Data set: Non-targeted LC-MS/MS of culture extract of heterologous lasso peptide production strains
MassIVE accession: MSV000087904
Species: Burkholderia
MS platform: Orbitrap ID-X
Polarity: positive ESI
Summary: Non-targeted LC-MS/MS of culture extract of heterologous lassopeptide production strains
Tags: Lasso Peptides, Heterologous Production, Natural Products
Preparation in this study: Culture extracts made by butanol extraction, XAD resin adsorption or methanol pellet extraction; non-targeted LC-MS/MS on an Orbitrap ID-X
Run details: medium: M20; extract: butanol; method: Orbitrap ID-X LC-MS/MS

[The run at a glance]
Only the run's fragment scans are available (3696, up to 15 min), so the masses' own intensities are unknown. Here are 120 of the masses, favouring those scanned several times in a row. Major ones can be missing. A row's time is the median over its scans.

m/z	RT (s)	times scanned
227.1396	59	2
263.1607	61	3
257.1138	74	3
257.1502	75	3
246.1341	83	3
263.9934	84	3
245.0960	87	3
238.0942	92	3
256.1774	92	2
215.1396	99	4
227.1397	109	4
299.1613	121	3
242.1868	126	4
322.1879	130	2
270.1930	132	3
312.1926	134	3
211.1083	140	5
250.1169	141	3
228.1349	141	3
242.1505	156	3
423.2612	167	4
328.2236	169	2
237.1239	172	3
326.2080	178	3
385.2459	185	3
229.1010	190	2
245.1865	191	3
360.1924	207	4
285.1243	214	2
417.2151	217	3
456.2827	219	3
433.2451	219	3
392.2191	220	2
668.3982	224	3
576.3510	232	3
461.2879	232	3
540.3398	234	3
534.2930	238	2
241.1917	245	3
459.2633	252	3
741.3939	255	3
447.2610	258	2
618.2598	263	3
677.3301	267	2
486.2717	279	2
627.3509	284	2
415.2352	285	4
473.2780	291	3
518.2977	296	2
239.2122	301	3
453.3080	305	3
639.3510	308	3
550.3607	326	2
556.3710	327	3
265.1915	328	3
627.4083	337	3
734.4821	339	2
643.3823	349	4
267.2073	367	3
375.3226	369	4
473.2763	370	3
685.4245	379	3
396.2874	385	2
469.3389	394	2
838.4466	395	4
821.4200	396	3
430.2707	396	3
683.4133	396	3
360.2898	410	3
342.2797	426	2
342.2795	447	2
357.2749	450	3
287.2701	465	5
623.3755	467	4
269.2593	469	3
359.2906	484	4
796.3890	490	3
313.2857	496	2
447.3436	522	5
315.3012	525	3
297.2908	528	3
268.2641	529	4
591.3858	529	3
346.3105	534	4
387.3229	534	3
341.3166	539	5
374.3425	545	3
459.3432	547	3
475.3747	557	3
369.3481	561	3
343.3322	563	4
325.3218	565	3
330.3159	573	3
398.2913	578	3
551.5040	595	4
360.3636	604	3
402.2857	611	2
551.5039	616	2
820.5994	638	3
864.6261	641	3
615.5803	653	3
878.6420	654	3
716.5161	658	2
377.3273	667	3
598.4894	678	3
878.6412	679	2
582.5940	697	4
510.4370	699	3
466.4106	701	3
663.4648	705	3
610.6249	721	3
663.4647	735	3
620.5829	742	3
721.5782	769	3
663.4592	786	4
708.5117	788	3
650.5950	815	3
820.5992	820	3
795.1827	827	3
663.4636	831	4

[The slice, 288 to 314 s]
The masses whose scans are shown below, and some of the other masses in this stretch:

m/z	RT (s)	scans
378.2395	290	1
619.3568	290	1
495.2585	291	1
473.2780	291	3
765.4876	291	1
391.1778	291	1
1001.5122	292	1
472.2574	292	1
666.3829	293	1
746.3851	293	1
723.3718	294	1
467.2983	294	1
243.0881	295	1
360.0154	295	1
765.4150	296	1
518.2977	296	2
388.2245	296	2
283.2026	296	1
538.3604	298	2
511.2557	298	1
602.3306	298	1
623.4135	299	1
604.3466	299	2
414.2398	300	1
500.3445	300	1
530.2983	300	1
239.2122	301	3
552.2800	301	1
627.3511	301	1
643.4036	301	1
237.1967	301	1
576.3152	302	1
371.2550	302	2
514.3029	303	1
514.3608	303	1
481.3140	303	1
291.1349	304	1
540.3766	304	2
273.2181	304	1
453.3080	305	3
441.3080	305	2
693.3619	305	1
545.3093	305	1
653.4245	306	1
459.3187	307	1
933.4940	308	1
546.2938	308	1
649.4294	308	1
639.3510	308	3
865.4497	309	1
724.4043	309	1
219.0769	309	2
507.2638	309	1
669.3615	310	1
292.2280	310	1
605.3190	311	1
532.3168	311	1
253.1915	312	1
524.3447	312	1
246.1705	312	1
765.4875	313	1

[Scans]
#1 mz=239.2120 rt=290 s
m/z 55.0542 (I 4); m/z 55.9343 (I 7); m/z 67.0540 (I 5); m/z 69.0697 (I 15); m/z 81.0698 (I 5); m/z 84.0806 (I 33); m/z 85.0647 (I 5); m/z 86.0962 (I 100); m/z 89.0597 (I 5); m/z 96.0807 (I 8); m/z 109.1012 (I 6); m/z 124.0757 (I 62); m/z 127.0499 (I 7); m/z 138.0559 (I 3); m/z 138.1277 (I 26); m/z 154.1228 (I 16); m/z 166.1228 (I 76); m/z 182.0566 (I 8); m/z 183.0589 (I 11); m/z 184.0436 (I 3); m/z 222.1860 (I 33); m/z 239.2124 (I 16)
Composition C14H27N2O+; not identified further. Estimated probability 0.95.
Annotated peaks:
  m/z 55.0542 C4H7+
  m/z 67.0540 C5H7+
  m/z 69.0697 C5H9+
  m/z 81.0698 C6H9+
  m/z 84.0806 C5H10N+
  m/z 85.0647 C5H9O+
  m/z 86.0962 C5H12N+
  m/z 96.0807 C6H10N+
  m/z 109.1012 C8H13+
  m/z 124.0757 C7H10NO+
  m/z 138.1277 C9H16N+
  m/z 154.1228 C9H16NO+ (loss of C5H11N)
  m/z 166.1228 C10H16NO+ (loss of C4H11N)
  m/z 222.1860 C14H24NO+ (loss of NH3)
  m/z 239.2124 C14H27N2O+ (precursor)

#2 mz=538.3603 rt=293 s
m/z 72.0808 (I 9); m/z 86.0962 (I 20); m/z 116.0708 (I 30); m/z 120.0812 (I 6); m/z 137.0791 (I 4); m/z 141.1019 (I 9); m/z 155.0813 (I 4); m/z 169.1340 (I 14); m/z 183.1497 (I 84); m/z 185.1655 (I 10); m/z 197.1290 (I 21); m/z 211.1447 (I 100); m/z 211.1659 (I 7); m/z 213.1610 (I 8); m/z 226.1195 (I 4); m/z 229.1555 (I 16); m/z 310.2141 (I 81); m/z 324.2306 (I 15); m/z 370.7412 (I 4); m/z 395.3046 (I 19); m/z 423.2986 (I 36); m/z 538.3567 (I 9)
C27H48N5O6+; most likely C27H47N5O6 as [M+H]+. No structure assigned. Estimated probability 0.97. Class: Polypeptides.
Annotated peaks:
  m/z 72.0808 C4H10N+
  m/z 86.0962 C5H12N+
  m/z 116.0708 C5H10NO2+
  m/z 120.0812 C8H10N+
  m/z 141.1019 C7H13N2O+
  m/z 155.0813 C7H11N2O2+
  m/z 169.1340 C9H17N2O+
  m/z 183.1497 C10H19N2O+
  m/z 185.1655 C10H21N2O+
  m/z 197.1290 C10H17N2O2+
  m/z 211.1447 C11H19N2O2+
  m/z 226.1195 C10H16N3O3+
  m/z 229.1555 C11H21N2O3+
  m/z 324.2306 C19H32O4+•
  m/z 538.3567 C27H48N5O6+ (precursor)

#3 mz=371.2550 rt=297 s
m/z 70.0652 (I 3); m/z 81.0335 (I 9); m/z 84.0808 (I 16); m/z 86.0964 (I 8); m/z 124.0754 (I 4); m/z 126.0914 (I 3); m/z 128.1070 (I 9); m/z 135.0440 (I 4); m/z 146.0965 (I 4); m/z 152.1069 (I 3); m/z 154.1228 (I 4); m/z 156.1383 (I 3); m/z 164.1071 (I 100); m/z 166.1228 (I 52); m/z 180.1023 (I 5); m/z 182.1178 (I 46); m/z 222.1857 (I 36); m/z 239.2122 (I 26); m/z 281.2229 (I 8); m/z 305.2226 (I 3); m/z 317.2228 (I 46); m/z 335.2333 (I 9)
C19H35N2O5+; most likely C19H34N2O5 as [M+H]+. No structure assigned. Estimated probability 0.85.
Annotated peaks:
  m/z 81.0335 C5H5O+
  m/z 84.0808 C5H10N+
  m/z 86.0964 C5H12N+
  m/z 128.1070 C7H14NO+
  m/z 135.0440 C8H7O2+
  m/z 154.1228 C9H16NO+
  m/z 164.1071 C10H14NO+
  m/z 166.1228 C10H16NO+
  m/z 180.1023 C10H14NO2+
  m/z 182.1178 C10H16NO2+
  m/z 222.1857 C14H24NO+
  m/z 239.2122 C14H27N2O+
  m/z 281.2229 C16H29N2O2+ (loss of C3H6O3)
  m/z 317.2228 C19H29N2O2+ (loss of 3 H2O)
  m/z 335.2333 C19H31N2O3+ (loss of 2 H2O)

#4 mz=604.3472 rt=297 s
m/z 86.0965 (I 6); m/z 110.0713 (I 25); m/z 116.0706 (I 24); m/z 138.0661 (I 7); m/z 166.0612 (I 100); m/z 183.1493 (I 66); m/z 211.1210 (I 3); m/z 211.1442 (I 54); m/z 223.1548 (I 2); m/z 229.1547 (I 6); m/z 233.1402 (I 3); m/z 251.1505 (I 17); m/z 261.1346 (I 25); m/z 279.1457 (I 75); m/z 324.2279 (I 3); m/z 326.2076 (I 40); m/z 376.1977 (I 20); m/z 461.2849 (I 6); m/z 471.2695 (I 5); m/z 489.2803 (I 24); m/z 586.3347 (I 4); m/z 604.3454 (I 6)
C29H46N7O7+; most likely C29H45N7O7 as [M+H]+. No structure assigned. Estimated probability 0.99. Class: Polypeptides.
Annotated peaks:
  m/z 86.0965 C5H12N+
  m/z 110.0713 C5H8N3+
  m/z 116.0706 C5H10NO2+
  m/z 138.0661 C6H8N3O+
  m/z 166.0612 C7H8N3O2+
  m/z 183.1493 C10H19N2O+
  m/z 211.1442 C11H19N2O2+
  m/z 229.1547 C11H21N2O3+
  m/z 251.1505 C12H19N4O2+
  m/z 261.1346 C13H17N4O2+
  m/z 279.1457 C13H19N4O3+
  m/z 376.1977 C18H26N5O4+
  m/z 489.2803 C24H37N6O5+
  m/z 586.3347 C29H44N7O6+ (loss of H2O)
  m/z 604.3454 C29H46N7O7+ (precursor)

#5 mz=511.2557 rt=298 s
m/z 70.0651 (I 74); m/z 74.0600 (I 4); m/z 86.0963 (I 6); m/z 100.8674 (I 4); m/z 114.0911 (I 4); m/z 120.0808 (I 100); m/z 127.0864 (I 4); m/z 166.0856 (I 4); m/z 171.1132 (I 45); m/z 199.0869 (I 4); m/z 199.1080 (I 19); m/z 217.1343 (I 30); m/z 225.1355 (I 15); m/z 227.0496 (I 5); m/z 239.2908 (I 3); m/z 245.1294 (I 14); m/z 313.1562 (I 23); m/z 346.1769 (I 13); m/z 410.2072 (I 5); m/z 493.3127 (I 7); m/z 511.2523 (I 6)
C27H35N4O6+; most likely C27H34N4O6 as [M+H]+. No structure assigned. Estimated probability 0.95. Class: Polypeptides.
Annotated peaks:
  m/z 70.0651 C4H8N+
  m/z 86.0963 C5H12N+
  m/z 120.0808 C8H10N+
  m/z 127.0864 C6H11N2O+
  m/z 166.0856 C9H12NO2+
  m/z 171.1132 C8H15N2O2+
  m/z 199.0869 C12H11N2O+
  m/z 199.1080 C9H15N2O3+
  m/z 217.1343 C13H17N2O+
  m/z 225.1355 C10H17N4O2+
  m/z 245.1294 C14H17N2O2+
  m/z 313.1562 C18H21N2O3+
  m/z 346.1769 C18H24N3O4+
  m/z 410.2072 C23H28N3O4+
  m/z 511.2523 C27H35N4O6+ (precursor)
Structure candidates for C27H34N4O6 [M+H]+, most likely first:
  CC(O)C(N)C(=O)N1CCCC1C(=O)NC(Cc1ccccc1)C(=O)NC(Cc1ccccc1)C(=O)O (in silico) 0.19
  not listed 0.81

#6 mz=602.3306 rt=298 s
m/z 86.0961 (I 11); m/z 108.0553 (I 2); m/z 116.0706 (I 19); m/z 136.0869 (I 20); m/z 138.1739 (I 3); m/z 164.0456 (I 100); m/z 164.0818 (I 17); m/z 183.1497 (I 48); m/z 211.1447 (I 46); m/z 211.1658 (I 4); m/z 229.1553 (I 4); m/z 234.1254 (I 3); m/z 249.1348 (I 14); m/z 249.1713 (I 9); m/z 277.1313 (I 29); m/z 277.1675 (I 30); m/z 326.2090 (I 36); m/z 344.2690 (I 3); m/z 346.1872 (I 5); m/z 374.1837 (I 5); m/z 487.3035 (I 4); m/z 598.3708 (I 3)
Ion formula probably C29H44N7O7+. This ion alone may not settle the call. Estimated probability 0.69.
Annotated peaks:
  m/z 86.0961 C5H12N+
  m/z 116.0706 C5H10NO2+
  m/z 136.0869 C7H10N3+
  m/z 164.0456 C7H6N3O2+
  m/z 164.0818 C8H10N3O+
  m/z 183.1497 C10H19N2O+
  m/z 211.1447 C11H19N2O2+
  m/z 229.1553 C11H21N2O3+
  m/z 249.1348 C12H17N4O2+
  m/z 249.1713 C13H21N4O+
  m/z 277.1675 C16H23NO3+•

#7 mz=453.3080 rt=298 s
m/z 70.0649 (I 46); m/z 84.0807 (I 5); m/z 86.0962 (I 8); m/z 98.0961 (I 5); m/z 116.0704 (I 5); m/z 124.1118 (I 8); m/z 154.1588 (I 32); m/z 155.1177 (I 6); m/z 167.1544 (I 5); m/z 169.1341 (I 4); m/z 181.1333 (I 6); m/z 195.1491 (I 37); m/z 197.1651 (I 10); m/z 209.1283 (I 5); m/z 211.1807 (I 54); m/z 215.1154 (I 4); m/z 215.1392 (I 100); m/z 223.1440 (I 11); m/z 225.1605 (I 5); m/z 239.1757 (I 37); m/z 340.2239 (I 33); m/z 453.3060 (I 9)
C23H41N4O5+; most likely C23H40N4O5 as [M+H]+. No structure assigned. Estimated probability 0.72.
Annotated peaks:
  m/z 70.0649 C4H8N+
  m/z 84.0807 C5H10N+
  m/z 86.0962 C5H12N+
  m/z 98.0961 C6H12N+
  m/z 116.0704 C5H10NO2+
  m/z 124.1118 C8H14N+
  m/z 154.1588 C10H20N+
  m/z 155.1177 C8H15N2O+
  m/z 167.1544 C10H19N2+
  m/z 169.1341 C9H17N2O+
  m/z 181.1333 C10H17N2O+
  m/z 195.1491 C11H19N2O+
  m/z 197.1651 C11H21N2O+
  m/z 209.1283 C11H17N2O2+
  m/z 211.1807 C12H23N2O+
  m/z 215.1392 C10H19N2O3+
  m/z 223.1440 C12H19N2O2+
  m/z 225.1605 C12H21N2O2+
  m/z 239.1757 C13H23N2O2+
  m/z 340.2239 C17H30N3O4+
  m/z 453.3060 C23H41N4O5+ (precursor)

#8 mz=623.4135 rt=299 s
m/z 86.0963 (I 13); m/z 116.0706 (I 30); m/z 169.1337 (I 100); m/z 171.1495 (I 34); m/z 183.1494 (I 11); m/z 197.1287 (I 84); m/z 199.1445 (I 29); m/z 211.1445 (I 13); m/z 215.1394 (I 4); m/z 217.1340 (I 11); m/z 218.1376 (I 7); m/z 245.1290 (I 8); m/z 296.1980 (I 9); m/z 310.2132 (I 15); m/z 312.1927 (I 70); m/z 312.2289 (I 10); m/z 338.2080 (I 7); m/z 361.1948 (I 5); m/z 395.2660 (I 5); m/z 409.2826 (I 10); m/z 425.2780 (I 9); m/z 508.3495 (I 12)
C31H55N6O7+; most likely C31H54N6O7 as [M+H]+. No structure assigned. Estimated probability 0.99. Class: Polypeptides.
Annotated peaks:
  m/z 86.0963 C5H12N+
  m/z 116.0706 C5H10NO2+
  m/z 169.1337 C9H17N2O+
  m/z 171.1495 C9H19N2O+
  m/z 183.1494 C10H19N2O+
  m/z 197.1287 C10H17N2O2+
  m/z 199.1445 C10H19N2O2+
  m/z 211.1445 C11H19N2O2+
  m/z 215.1394 C10H19N2O3+
  m/z 217.1340 C13H17N2O+
  m/z 245.1290 C14H17N2O2+
  m/z 310.2132 C16H28N3O3+
  m/z 312.1927 C15H26N3O4+
  m/z 312.2289 C16H30N3O3+
  m/z 338.2080 C17H28N3O4+
  m/z 395.2660 C20H35N4O4+
  m/z 508.3495 C26H46N5O5+

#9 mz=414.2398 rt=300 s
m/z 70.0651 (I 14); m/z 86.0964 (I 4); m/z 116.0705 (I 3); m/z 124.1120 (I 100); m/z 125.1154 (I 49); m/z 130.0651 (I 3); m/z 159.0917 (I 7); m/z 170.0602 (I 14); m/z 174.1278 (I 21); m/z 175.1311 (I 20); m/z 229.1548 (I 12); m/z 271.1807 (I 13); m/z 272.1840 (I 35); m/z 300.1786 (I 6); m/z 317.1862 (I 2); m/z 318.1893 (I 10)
Small ions: 174.1278 C12H16N+, 159.0917 C10H11N2+, 124.1120 C8H14N+, 70.0651 C4H8N+.

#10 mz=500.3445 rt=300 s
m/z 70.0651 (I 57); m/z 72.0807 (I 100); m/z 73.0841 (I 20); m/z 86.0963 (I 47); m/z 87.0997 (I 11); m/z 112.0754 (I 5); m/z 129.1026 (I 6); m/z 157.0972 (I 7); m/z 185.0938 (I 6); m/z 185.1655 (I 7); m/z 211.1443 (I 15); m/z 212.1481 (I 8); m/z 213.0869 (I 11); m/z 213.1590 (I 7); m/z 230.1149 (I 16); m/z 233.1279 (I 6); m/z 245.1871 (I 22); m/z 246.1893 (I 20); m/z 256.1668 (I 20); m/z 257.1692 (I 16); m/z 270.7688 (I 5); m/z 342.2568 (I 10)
C24H46N5O6+; most likely C24H45N5O6 as [M+H]+. No structure assigned. A better scan would help confirm this. Estimated probability 0.77.
Annotated peaks:
  m/z 70.0651 C4H8N+
  m/z 72.0807 C4H10N+
  m/z 86.0963 C5H12N+
  m/z 112.0754 C6H10NO+
  m/z 129.1026 C6H13N2O+
  m/z 157.0972 C7H13N2O2+
  m/z 185.1655 C10H21N2O+
  m/z 211.1443 C11H19N2O2+
  m/z 213.0869 C9H13N2O4+
  m/z 213.1590 C11H21N2O2+
  m/z 233.1279 C13H17N2O2+
  m/z 245.1871 C12H25N2O3+

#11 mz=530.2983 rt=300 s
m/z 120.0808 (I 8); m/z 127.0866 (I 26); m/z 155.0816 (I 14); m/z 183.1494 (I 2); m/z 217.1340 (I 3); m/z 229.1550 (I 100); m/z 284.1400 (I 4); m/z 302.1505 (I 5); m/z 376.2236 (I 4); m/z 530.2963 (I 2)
C27H40N5O6+; most likely C27H39N5O6 as [M+H]+. No structure assigned. Estimated probability 0.98. Class: Polypeptides.
Annotated peaks:
  m/z 120.0808 C8H10N+
  m/z 127.0866 C6H11N2O+
  m/z 155.0816 C7H11N2O2+
  m/z 229.1550 C11H21N2O3+
  m/z 302.1505 C16H20N3O3+
  m/z 376.2236 C20H30N3O4+
  m/z 530.2963 C27H40N5O6+ (precursor)
Structure candidates for C27H39N5O6 [M+H]+, most likely first:
  CCC(C)C(NC(=O)C1CCCN1C(=O)C(Cc1ccccc1)NC(=O)C1CCCN1C(=O)CN)C(=O)O 0.49
  CC(C)CC(NC(=O)C1CCCN1C(=O)C(Cc1ccccc1)NC(=O)C1CCCN1C(=O)CN)C(=O)O 0.21
  not listed 0.30

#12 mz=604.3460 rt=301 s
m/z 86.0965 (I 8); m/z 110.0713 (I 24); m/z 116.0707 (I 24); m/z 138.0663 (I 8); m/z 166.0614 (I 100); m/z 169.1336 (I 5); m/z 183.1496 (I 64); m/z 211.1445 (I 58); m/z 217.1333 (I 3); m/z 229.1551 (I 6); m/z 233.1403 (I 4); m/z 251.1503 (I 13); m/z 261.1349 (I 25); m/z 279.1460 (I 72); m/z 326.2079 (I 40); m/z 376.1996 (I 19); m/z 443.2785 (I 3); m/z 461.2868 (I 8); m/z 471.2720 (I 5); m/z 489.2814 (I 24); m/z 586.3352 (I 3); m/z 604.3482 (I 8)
C29H46N7O7+; most likely C29H45N7O7 as [M+H]+. No structure assigned. Estimated probability 0.99. Class: Polypeptides.
Annotated peaks:
  m/z 86.0965 C5H12N+
  m/z 110.0713 C5H8N3+
  m/z 116.0707 C5H10NO2+
  m/z 138.0663 C6H8N3O+
  m/z 166.0614 C7H8N3O2+
  m/z 169.1336 C9H17N2O+
  m/z 183.1496 C10H19N2O+
  m/z 211.1445 C11H19N2O2+
  m/z 229.1551 C11H21N2O3+
  m/z 233.1403 C12H17N4O+
  m/z 251.1503 C12H19N4O2+
  m/z 261.1349 C13H17N4O2+
  m/z 279.1460 C13H19N4O3+
  m/z 461.2868 C23H37N6O4+
  m/z 489.2814 C24H37N6O5+
  m/z 604.3482 C29H46N7O7+ (precursor)

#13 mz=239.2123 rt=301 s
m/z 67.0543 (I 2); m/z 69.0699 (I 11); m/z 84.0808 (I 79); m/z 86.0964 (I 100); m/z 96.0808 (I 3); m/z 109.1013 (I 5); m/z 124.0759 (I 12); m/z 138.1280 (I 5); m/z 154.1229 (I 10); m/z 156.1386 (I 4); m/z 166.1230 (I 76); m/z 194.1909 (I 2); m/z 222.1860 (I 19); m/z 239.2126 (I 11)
Composition C14H27N2O+; not identified further. Estimated probability 0.95.
Annotated peaks:
  m/z 69.0699 C5H9+
  m/z 84.0808 C5H10N+
  m/z 86.0964 C5H12N+
  m/z 109.1013 C8H13+
  m/z 124.0759 C7H10NO+
  m/z 138.1280 C9H16N+
  m/z 154.1229 C9H16NO+ (loss of C5H11N)
  m/z 156.1386 C9H18NO+ (loss of C5H9N)
  m/z 166.1230 C10H16NO+ (loss of C4H11N)
  m/z 222.1860 C14H24NO+ (loss of NH3)
  m/z 239.2126 C14H27N2O+ (precursor)

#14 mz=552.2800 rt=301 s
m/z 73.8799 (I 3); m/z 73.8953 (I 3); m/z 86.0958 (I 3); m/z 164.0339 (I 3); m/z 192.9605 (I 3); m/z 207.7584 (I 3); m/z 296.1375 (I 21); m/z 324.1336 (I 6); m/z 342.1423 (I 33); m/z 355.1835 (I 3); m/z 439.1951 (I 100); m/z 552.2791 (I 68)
Comes out with scan 11, and together they fit one molecule, C27H39N5O6, as [M+H]+ there and [M+Na]+ here. Tentatively CC(C)CC(NC(=O)C1CCCN1C(=O)C(Cc1ccccc1)NC(=O)C1CCCN1C(=O)CN)C(=O)O or a related isomer (C27H39N5O6, [M+Na]+). Estimated probability 0.52. Class: Polypeptides.
Annotated peaks:
  m/z 296.1375 C15H19N3NaO2+
  m/z 324.1336 C18H18N3O3+
  m/z 439.1951 C21H28N4NaO5+
  m/z 552.2791 C27H39N5NaO6+ (precursor)

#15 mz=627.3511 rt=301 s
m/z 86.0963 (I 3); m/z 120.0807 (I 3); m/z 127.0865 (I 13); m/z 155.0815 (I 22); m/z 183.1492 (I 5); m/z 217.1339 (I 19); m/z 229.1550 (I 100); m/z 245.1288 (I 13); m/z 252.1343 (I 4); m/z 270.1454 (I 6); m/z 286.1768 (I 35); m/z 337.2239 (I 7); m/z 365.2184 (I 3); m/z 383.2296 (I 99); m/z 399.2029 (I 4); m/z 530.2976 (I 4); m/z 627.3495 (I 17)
[M+H]+ of C32H46N6O7; probably Isoleucine, L-prolyl-phenylalanyl-prolylglycyl-prolyl-, CCC(C)C(NC(=O)C1CCCN1C(=O)CNC(=O)C1CCCN1C(=O)C(Cc1ccccc1)NC(=O)C1CCCN1)C(=O)O or a near isomer. Estimated probability 0.72. Class: Polypeptides.
Annotated peaks:
  m/z 127.0865 C6H11N2O+
  m/z 155.0815 C7H11N2O2+
  m/z 183.1492 C10H19N2O+
  m/z 217.1339 C13H17N2O+
  m/z 229.1550 C11H21N2O3+
  m/z 245.1288 C14H17N2O2+
  m/z 252.1343 C12H18N3O3+
  m/z 270.1454 C12H20N3O4+
  m/z 286.1768 C13H24N3O4+
  m/z 337.2239 C17H29N4O3+
  m/z 383.2296 C18H31N4O5+
  m/z 627.3495 C32H47N6O7+ (precursor)

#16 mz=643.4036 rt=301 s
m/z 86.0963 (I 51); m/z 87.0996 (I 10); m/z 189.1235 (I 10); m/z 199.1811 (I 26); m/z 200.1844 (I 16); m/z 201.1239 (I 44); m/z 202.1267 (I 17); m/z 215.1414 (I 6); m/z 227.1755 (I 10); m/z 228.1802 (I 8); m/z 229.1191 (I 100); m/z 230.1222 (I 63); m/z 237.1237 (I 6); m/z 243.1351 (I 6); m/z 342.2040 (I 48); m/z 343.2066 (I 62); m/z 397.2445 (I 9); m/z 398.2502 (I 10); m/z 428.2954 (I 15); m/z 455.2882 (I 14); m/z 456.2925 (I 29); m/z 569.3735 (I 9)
C30H55N6O9+; most likely C30H54N6O9 as [M+H]+. No structure assigned. Estimated probability 0.96.
Annotated peaks:
  m/z 86.0963 C5H12N+
  m/z 189.1235 C8H17N2O3+
  m/z 199.1811 C11H23N2O+
  m/z 201.1239 C9H17N2O3+
  m/z 227.1755 C12H23N2O2+
  m/z 237.1237 C12H17N2O3+
  m/z 398.2502 C16H36N3O8+
  m/z 456.2925 C19H42N3O9+

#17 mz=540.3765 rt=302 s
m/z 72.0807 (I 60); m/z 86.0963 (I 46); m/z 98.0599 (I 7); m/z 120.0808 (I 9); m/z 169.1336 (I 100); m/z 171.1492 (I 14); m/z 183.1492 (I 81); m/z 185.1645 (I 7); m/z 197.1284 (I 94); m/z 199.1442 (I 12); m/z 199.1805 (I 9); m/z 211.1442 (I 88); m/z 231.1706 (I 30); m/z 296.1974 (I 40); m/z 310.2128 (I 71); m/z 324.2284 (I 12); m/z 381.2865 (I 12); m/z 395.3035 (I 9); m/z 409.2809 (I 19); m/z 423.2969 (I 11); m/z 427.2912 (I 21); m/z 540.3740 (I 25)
C27H50N5O6+; most likely C27H49N5O6 as [M+H]+. No structure assigned. Estimated probability 0.98. Class: Polypeptides.
Annotated peaks:
  m/z 72.0807 C4H10N+
  m/z 86.0963 C5H12N+
  m/z 98.0599 C5H8NO+
  m/z 120.0808 C8H10N+
  m/z 169.1336 C9H17N2O+
  m/z 171.1492 C9H19N2O+
  m/z 183.1492 C10H19N2O+
  m/z 185.1645 C10H21N2O+
  m/z 197.1284 C10H17N2O2+
  m/z 199.1442 C10H19N2O2+
  m/z 199.1805 C11H23N2O+
  m/z 211.1442 C11H19N2O2+
  m/z 231.1706 C11H23N2O3+
  m/z 296.1974 C15H26N3O3+
  m/z 310.2128 C16H28N3O3+
  m/z 324.2284 C17H30N3O3+
  m/z 381.2865 C20H37N4O3+
  m/z 409.2809 C21H37N4O4+
  m/z 423.2969 C22H39N4O4+
  m/z 427.2912 C21H39N4O5+
  m/z 540.3740 C27H50N5O6+ (precursor)

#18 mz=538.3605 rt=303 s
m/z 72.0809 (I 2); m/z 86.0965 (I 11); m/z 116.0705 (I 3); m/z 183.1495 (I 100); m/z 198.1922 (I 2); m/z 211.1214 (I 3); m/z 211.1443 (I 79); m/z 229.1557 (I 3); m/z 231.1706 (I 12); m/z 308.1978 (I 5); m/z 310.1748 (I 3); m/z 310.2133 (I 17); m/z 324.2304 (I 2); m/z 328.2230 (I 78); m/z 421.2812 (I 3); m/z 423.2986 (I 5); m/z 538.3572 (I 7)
C27H48N5O6+; most likely C27H47N5O6 as [M+H]+. No structure assigned. A better scan would help confirm this. Estimated probability 0.87.
Annotated peaks:
  m/z 86.0965 C5H12N+
  m/z 183.1495 C10H19N2O+
  m/z 211.1443 C11H19N2O2+
  m/z 231.1706 C11H23N2O3+
  m/z 308.1978 C16H26N3O3+
  m/z 310.2133 C16H28N3O3+
  m/z 328.2230 C16H30N3O4+
  m/z 538.3572 C27H48N5O6+ (precursor)

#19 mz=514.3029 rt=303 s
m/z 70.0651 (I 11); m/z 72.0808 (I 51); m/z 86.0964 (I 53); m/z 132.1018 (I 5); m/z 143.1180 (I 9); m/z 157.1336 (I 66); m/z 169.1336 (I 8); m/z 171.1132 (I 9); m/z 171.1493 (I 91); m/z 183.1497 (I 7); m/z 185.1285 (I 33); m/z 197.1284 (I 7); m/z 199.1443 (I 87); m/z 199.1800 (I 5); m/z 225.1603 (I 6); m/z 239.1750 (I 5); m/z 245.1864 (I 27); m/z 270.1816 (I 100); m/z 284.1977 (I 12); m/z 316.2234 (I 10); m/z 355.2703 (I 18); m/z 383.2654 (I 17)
Ion formula probably C27H40N5O5+. Estimated probability 0.63.
Annotated peaks:
  m/z 70.0651 C4H8N+
  m/z 72.0808 C4H10N+
  m/z 86.0964 C5H12N+
  m/z 132.1018 C6H14NO2+
  m/z 143.1180 C7H15N2O+
  m/z 157.1336 C8H17N2O+
  m/z 169.1336 C9H17N2O+
  m/z 171.1132 C8H15N2O2+
  m/z 171.1493 C9H19N2O+
  m/z 183.1497 C10H19N2O+
  m/z 185.1285 C9H17N2O2+
  m/z 197.1284 C10H17N2O2+
  m/z 199.1443 C10H19N2O2+
  m/z 199.1800 C11H23N2O+
  m/z 225.1603 C12H21N2O2+
  m/z 239.1750 C13H23N2O2+
  m/z 245.1864 C12H25N2O3+
  m/z 270.1816 C13H24N3O3+
  m/z 284.1977 C14H26N3O3+
  m/z 316.2234 C15H30N3O4+
  m/z 355.2703 C18H35N4O3+
  m/z 383.2654 C19H35N4O4+

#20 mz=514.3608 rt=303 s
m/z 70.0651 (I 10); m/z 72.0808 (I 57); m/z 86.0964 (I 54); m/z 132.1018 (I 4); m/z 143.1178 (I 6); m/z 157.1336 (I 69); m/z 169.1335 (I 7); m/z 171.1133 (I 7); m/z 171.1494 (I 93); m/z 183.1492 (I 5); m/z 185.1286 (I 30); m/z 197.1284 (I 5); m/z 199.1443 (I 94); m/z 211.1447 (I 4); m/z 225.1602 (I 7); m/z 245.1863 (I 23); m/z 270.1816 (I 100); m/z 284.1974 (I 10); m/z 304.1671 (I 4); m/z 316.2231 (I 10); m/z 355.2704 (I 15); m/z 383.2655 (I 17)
C25H48N5O6+; most likely C25H47N5O6 as [M+H]+. No structure assigned. Estimated probability 0.97. Class: Carboxylic acids and derivatives.
Annotated peaks:
  m/z 70.0651 C4H8N+
  m/z 72.0808 C4H10N+
  m/z 86.0964 C5H12N+
  m/z 143.1178 C7H15N2O+
  m/z 157.1336 C8H17N2O+
  m/z 169.1335 C9H17N2O+
  m/z 171.1133 C8H15N2O2+
  m/z 171.1494 C9H19N2O+
  m/z 183.1492 C10H19N2O+
  m/z 185.1286 C9H17N2O2+
  m/z 197.1284 C10H17N2O2+
  m/z 199.1443 C10H19N2O2+
  m/z 225.1602 C12H21N2O2+
  m/z 245.1863 C12H25N2O3+
  m/z 270.1816 C13H24N3O3+
  m/z 284.1974 C14H26N3O3+
  m/z 316.2231 C15H30N3O4+
  m/z 355.2704 C18H35N4O3+
  m/z 383.2655 C19H35N4O4+

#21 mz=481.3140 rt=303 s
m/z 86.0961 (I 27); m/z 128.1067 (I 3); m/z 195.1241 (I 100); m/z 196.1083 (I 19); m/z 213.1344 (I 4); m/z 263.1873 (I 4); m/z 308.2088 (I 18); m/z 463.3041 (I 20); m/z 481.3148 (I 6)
Ion formula probably C23H41N6O5+. This ion alone may not settle the call. Estimated probability 0.59.
Annotated peaks:
  m/z 86.0961 C5H12N+
  m/z 195.1241 C9H15N4O+
  m/z 196.1083 C9H14N3O2+
  m/z 213.1344 C9H17N4O2+
  m/z 308.2088 C15H26N5O2+
  m/z 463.3041 C23H39N6O4+ (loss of H2O)
  m/z 481.3148 C23H41N6O5+ (precursor)

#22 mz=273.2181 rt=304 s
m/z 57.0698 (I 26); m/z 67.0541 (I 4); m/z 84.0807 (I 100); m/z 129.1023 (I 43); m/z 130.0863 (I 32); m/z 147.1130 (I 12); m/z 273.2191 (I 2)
Lys-C8:0, C14H28N2O3, [M+H]+, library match (level 2). SMILES CCCCCCCC(=O)NC(CCCCN)C(=O)O.
Annotated peaks:
  m/z 57.0698 C4H9+ (piece *CCCC)
  m/z 67.0541 C5H7+
  m/z 84.0807 C5H10N+
  m/z 129.1023 C6H13N2O+
  m/z 130.0863 C6H12NO2+ (piece *C(CCCCN)C(=O)O)
  m/z 147.1130 C6H15N2O2+ (piece *NC(CCCCN)C(=O)O)
  m/z 273.2191 C14H29N2O3+ (precursor)

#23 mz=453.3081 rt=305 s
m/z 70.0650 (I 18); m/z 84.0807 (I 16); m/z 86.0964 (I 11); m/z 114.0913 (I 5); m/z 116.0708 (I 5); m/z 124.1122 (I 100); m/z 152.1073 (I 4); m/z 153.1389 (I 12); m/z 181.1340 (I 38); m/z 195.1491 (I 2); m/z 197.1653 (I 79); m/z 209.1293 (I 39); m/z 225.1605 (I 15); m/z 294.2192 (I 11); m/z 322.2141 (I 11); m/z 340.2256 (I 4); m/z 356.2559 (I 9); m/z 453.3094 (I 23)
C23H41N4O5+; most likely C23H40N4O5 as [M+H]+. No structure assigned. Estimated probability 0.86. Class: Carboxylic acids and derivatives.
Annotated peaks:
  m/z 70.0650 C4H8N+
  m/z 84.0807 C5H10N+
  m/z 86.0964 C5H12N+
  m/z 114.0913 C6H12NO+
  m/z 116.0708 C5H10NO2+
  m/z 124.1122 C8H14N+
  m/z 152.1073 C9H14NO+
  m/z 153.1389 C9H17N2+
  m/z 181.1340 C10H17N2O+
  m/z 197.1653 C11H21N2O+
  m/z 209.1293 C11H17N2O2+
  m/z 225.1605 C12H21N2O2+
  m/z 294.2192 C18H30O3+•
  m/z 453.3094 C23H41N4O5+ (precursor)

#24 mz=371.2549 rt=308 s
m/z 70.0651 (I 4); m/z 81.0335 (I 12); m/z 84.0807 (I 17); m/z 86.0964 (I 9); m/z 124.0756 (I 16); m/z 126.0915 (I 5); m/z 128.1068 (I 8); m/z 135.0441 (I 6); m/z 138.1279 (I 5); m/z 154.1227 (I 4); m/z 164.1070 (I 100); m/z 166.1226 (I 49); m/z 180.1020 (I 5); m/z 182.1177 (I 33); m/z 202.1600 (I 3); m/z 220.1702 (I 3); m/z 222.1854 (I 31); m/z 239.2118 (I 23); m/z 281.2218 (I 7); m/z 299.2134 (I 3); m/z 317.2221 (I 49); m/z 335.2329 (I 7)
C19H35N2O5+; most likely C19H34N2O5 as [M+H]+. No structure assigned. Estimated probability 0.85.
Annotated peaks:
  m/z 81.0335 C5H5O+
  m/z 84.0807 C5H10N+
  m/z 86.0964 C5H12N+
  m/z 124.0756 C7H10NO+
  m/z 126.0915 C7H12NO+
  m/z 128.1068 C7H14NO+
  m/z 135.0441 C8H7O2+
  m/z 138.1279 C9H16N+
  m/z 154.1227 C9H16NO+
  m/z 164.1070 C10H14NO+
  m/z 166.1226 C10H16NO+
  m/z 180.1020 C10H14NO2+
  m/z 182.1177 C10H16NO2+
  m/z 222.1854 C14H24NO+
  m/z 239.2118 C14H27N2O+
  m/z 281.2218 C16H29N2O2+ (loss of C3H6O3)
  m/z 317.2221 C19H29N2O2+ (loss of 3 H2O)
  m/z 335.2329 C19H31N2O3+ (loss of 2 H2O)

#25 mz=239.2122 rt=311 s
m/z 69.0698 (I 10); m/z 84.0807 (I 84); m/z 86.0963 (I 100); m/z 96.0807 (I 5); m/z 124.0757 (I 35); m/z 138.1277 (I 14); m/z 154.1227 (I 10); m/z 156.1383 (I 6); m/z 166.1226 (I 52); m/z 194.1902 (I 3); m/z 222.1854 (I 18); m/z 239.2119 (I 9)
Composition C14H27N2O+; not identified further. Estimated probability 0.95.
Annotated peaks:
  m/z 69.0698 C5H9+
  m/z 84.0807 C5H10N+
  m/z 86.0963 C5H12N+
  m/z 96.0807 C6H10N+
  m/z 124.0757 C7H10NO+
  m/z 138.1277 C9H16N+
  m/z 154.1227 C9H16NO+ (loss of C5H11N)
  m/z 156.1383 C9H18NO+ (loss of C5H9N)
  m/z 166.1226 C10H16NO+ (loss of C4H11N)
  m/z 222.1854 C14H24NO+ (loss of NH3)
  m/z 239.2119 C14H27N2O+ (precursor)

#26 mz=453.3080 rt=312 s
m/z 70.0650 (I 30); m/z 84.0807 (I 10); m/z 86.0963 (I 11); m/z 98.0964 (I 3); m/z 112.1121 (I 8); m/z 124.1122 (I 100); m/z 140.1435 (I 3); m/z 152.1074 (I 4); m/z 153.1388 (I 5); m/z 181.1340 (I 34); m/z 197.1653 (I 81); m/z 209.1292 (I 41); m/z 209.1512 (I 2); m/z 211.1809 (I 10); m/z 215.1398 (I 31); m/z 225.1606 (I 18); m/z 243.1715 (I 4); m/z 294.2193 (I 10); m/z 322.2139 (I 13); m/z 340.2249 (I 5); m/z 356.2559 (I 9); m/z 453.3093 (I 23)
C23H41N4O5+; most likely C23H40N4O5 as [M+H]+. No structure assigned. Estimated probability 0.86. Class: Carboxylic acids and derivatives.
Annotated peaks:
  m/z 70.0650 C4H8N+
  m/z 84.0807 C5H10N+
  m/z 86.0963 C5H12N+
  m/z 112.1121 C7H14N+
  m/z 124.1122 C8H14N+
  m/z 153.1388 C9H17N2+
  m/z 181.1340 C10H17N2O+
  m/z 197.1653 C11H21N2O+
  m/z 209.1292 C11H17N2O2+
  m/z 211.1809 C12H23N2O+
  m/z 215.1398 C10H19N2O3+
  m/z 225.1606 C12H21N2O2+
  m/z 453.3093 C23H41N4O5+ (precursor)

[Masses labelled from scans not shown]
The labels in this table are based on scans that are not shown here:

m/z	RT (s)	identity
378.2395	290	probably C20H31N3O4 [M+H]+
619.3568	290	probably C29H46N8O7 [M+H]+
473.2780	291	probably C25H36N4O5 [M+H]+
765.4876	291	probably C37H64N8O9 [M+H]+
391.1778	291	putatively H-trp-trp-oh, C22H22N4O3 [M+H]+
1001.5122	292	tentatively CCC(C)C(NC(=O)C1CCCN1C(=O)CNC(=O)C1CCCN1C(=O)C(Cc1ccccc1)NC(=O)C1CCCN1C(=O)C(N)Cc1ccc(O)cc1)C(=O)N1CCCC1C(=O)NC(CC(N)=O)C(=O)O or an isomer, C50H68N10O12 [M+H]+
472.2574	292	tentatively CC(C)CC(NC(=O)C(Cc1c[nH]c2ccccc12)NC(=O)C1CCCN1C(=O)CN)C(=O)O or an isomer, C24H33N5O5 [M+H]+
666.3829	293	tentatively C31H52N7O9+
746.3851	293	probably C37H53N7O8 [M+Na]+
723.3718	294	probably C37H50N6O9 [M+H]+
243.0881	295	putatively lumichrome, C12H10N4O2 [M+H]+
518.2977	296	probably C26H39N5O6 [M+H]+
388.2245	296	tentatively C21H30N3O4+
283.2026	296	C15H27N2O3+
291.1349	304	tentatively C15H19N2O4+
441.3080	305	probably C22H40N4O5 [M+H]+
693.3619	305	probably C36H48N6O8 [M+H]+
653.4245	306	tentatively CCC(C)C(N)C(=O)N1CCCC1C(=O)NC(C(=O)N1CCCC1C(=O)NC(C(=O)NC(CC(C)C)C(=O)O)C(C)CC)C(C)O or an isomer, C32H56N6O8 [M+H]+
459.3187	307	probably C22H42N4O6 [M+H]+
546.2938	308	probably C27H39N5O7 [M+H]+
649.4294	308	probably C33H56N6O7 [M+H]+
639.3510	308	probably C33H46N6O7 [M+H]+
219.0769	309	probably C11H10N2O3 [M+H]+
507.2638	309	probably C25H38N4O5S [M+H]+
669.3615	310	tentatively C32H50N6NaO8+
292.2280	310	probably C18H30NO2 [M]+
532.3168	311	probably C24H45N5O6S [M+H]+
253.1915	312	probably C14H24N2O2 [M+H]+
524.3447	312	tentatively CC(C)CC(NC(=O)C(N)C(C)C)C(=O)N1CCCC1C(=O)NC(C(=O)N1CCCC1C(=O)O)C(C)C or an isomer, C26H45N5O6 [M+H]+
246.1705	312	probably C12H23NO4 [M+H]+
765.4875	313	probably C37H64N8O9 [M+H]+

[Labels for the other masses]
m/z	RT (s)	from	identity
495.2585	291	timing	probably [M+Na]+ of the molecule that gives 473.2780 (C25H36N4O5)
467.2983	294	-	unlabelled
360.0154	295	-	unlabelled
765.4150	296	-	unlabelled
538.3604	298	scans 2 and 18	probably C27H47N5O6 [M+H]+
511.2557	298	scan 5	probably C27H34N4O6 [M+H]+
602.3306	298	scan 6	tentatively C29H44N7O7+
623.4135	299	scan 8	probably C31H54N6O7 [M+H]+
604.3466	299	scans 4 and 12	probably C29H45N7O7 [M+H]+
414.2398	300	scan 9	unlabelled
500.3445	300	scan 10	probably C24H45N5O6 [M+H]+
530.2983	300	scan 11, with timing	probably [M+H]+ of the molecule that gives 552.2800 (C27H39N5O6)
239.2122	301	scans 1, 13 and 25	C14H27N2O+
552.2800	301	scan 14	tentatively CC(C)CC(NC(=O)C1CCCN1C(=O)C(Cc1ccccc1)NC(=O)C1CCCN1C(=O)CN)C(=O)O or an isomer, C27H39N5O6 [M+Na]+
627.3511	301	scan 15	likely Isoleucine, L-prolyl-phenylalanyl-prolylglycyl-prolyl- or an isomer, C32H46N6O7 [M+H]+
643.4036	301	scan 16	probably C30H54N6O9 [M+H]+
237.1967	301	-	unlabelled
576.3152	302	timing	probably [M+K]+ of the molecule that gives 538.3604 (C27H47N5O6)
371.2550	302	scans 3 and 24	probably C19H34N2O5 [M+H]+
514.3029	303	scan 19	tentatively C27H40N5O5+
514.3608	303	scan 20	probably C25H47N5O6 [M+H]+
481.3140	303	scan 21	tentatively C23H41N6O5+
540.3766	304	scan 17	probably C27H49N5O6 [M+H]+
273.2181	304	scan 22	putatively Lys-C8:0, C14H28N2O3 [M+H]+
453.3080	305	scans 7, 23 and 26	probably C23H40N4O5 [M+H]+
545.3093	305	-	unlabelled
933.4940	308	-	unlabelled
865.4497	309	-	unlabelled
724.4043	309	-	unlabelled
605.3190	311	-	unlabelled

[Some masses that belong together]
- At 291 s, 2 masses probably come from one molecule, C25H36N4O5: 473.2780 [M+H]+ and 495.2585 [M+Na]+.
- At 298 s, 2 masses probably come from one molecule, C27H47N5O6: 538.3604 [M+H]+ and 576.3152 [M+K]+.
- At 301 s, 2 masses probably come from one molecule, tentatively CC(C)CC(NC(=O)C1CCCN1C(=O)C(Cc1ccccc1)NC(=O)C1CCCN1C(=O)CN)C(=O)O or an isomer (C27H39N5O6): 552.2800 [M+Na]+ and 530.2983 [M+H]+.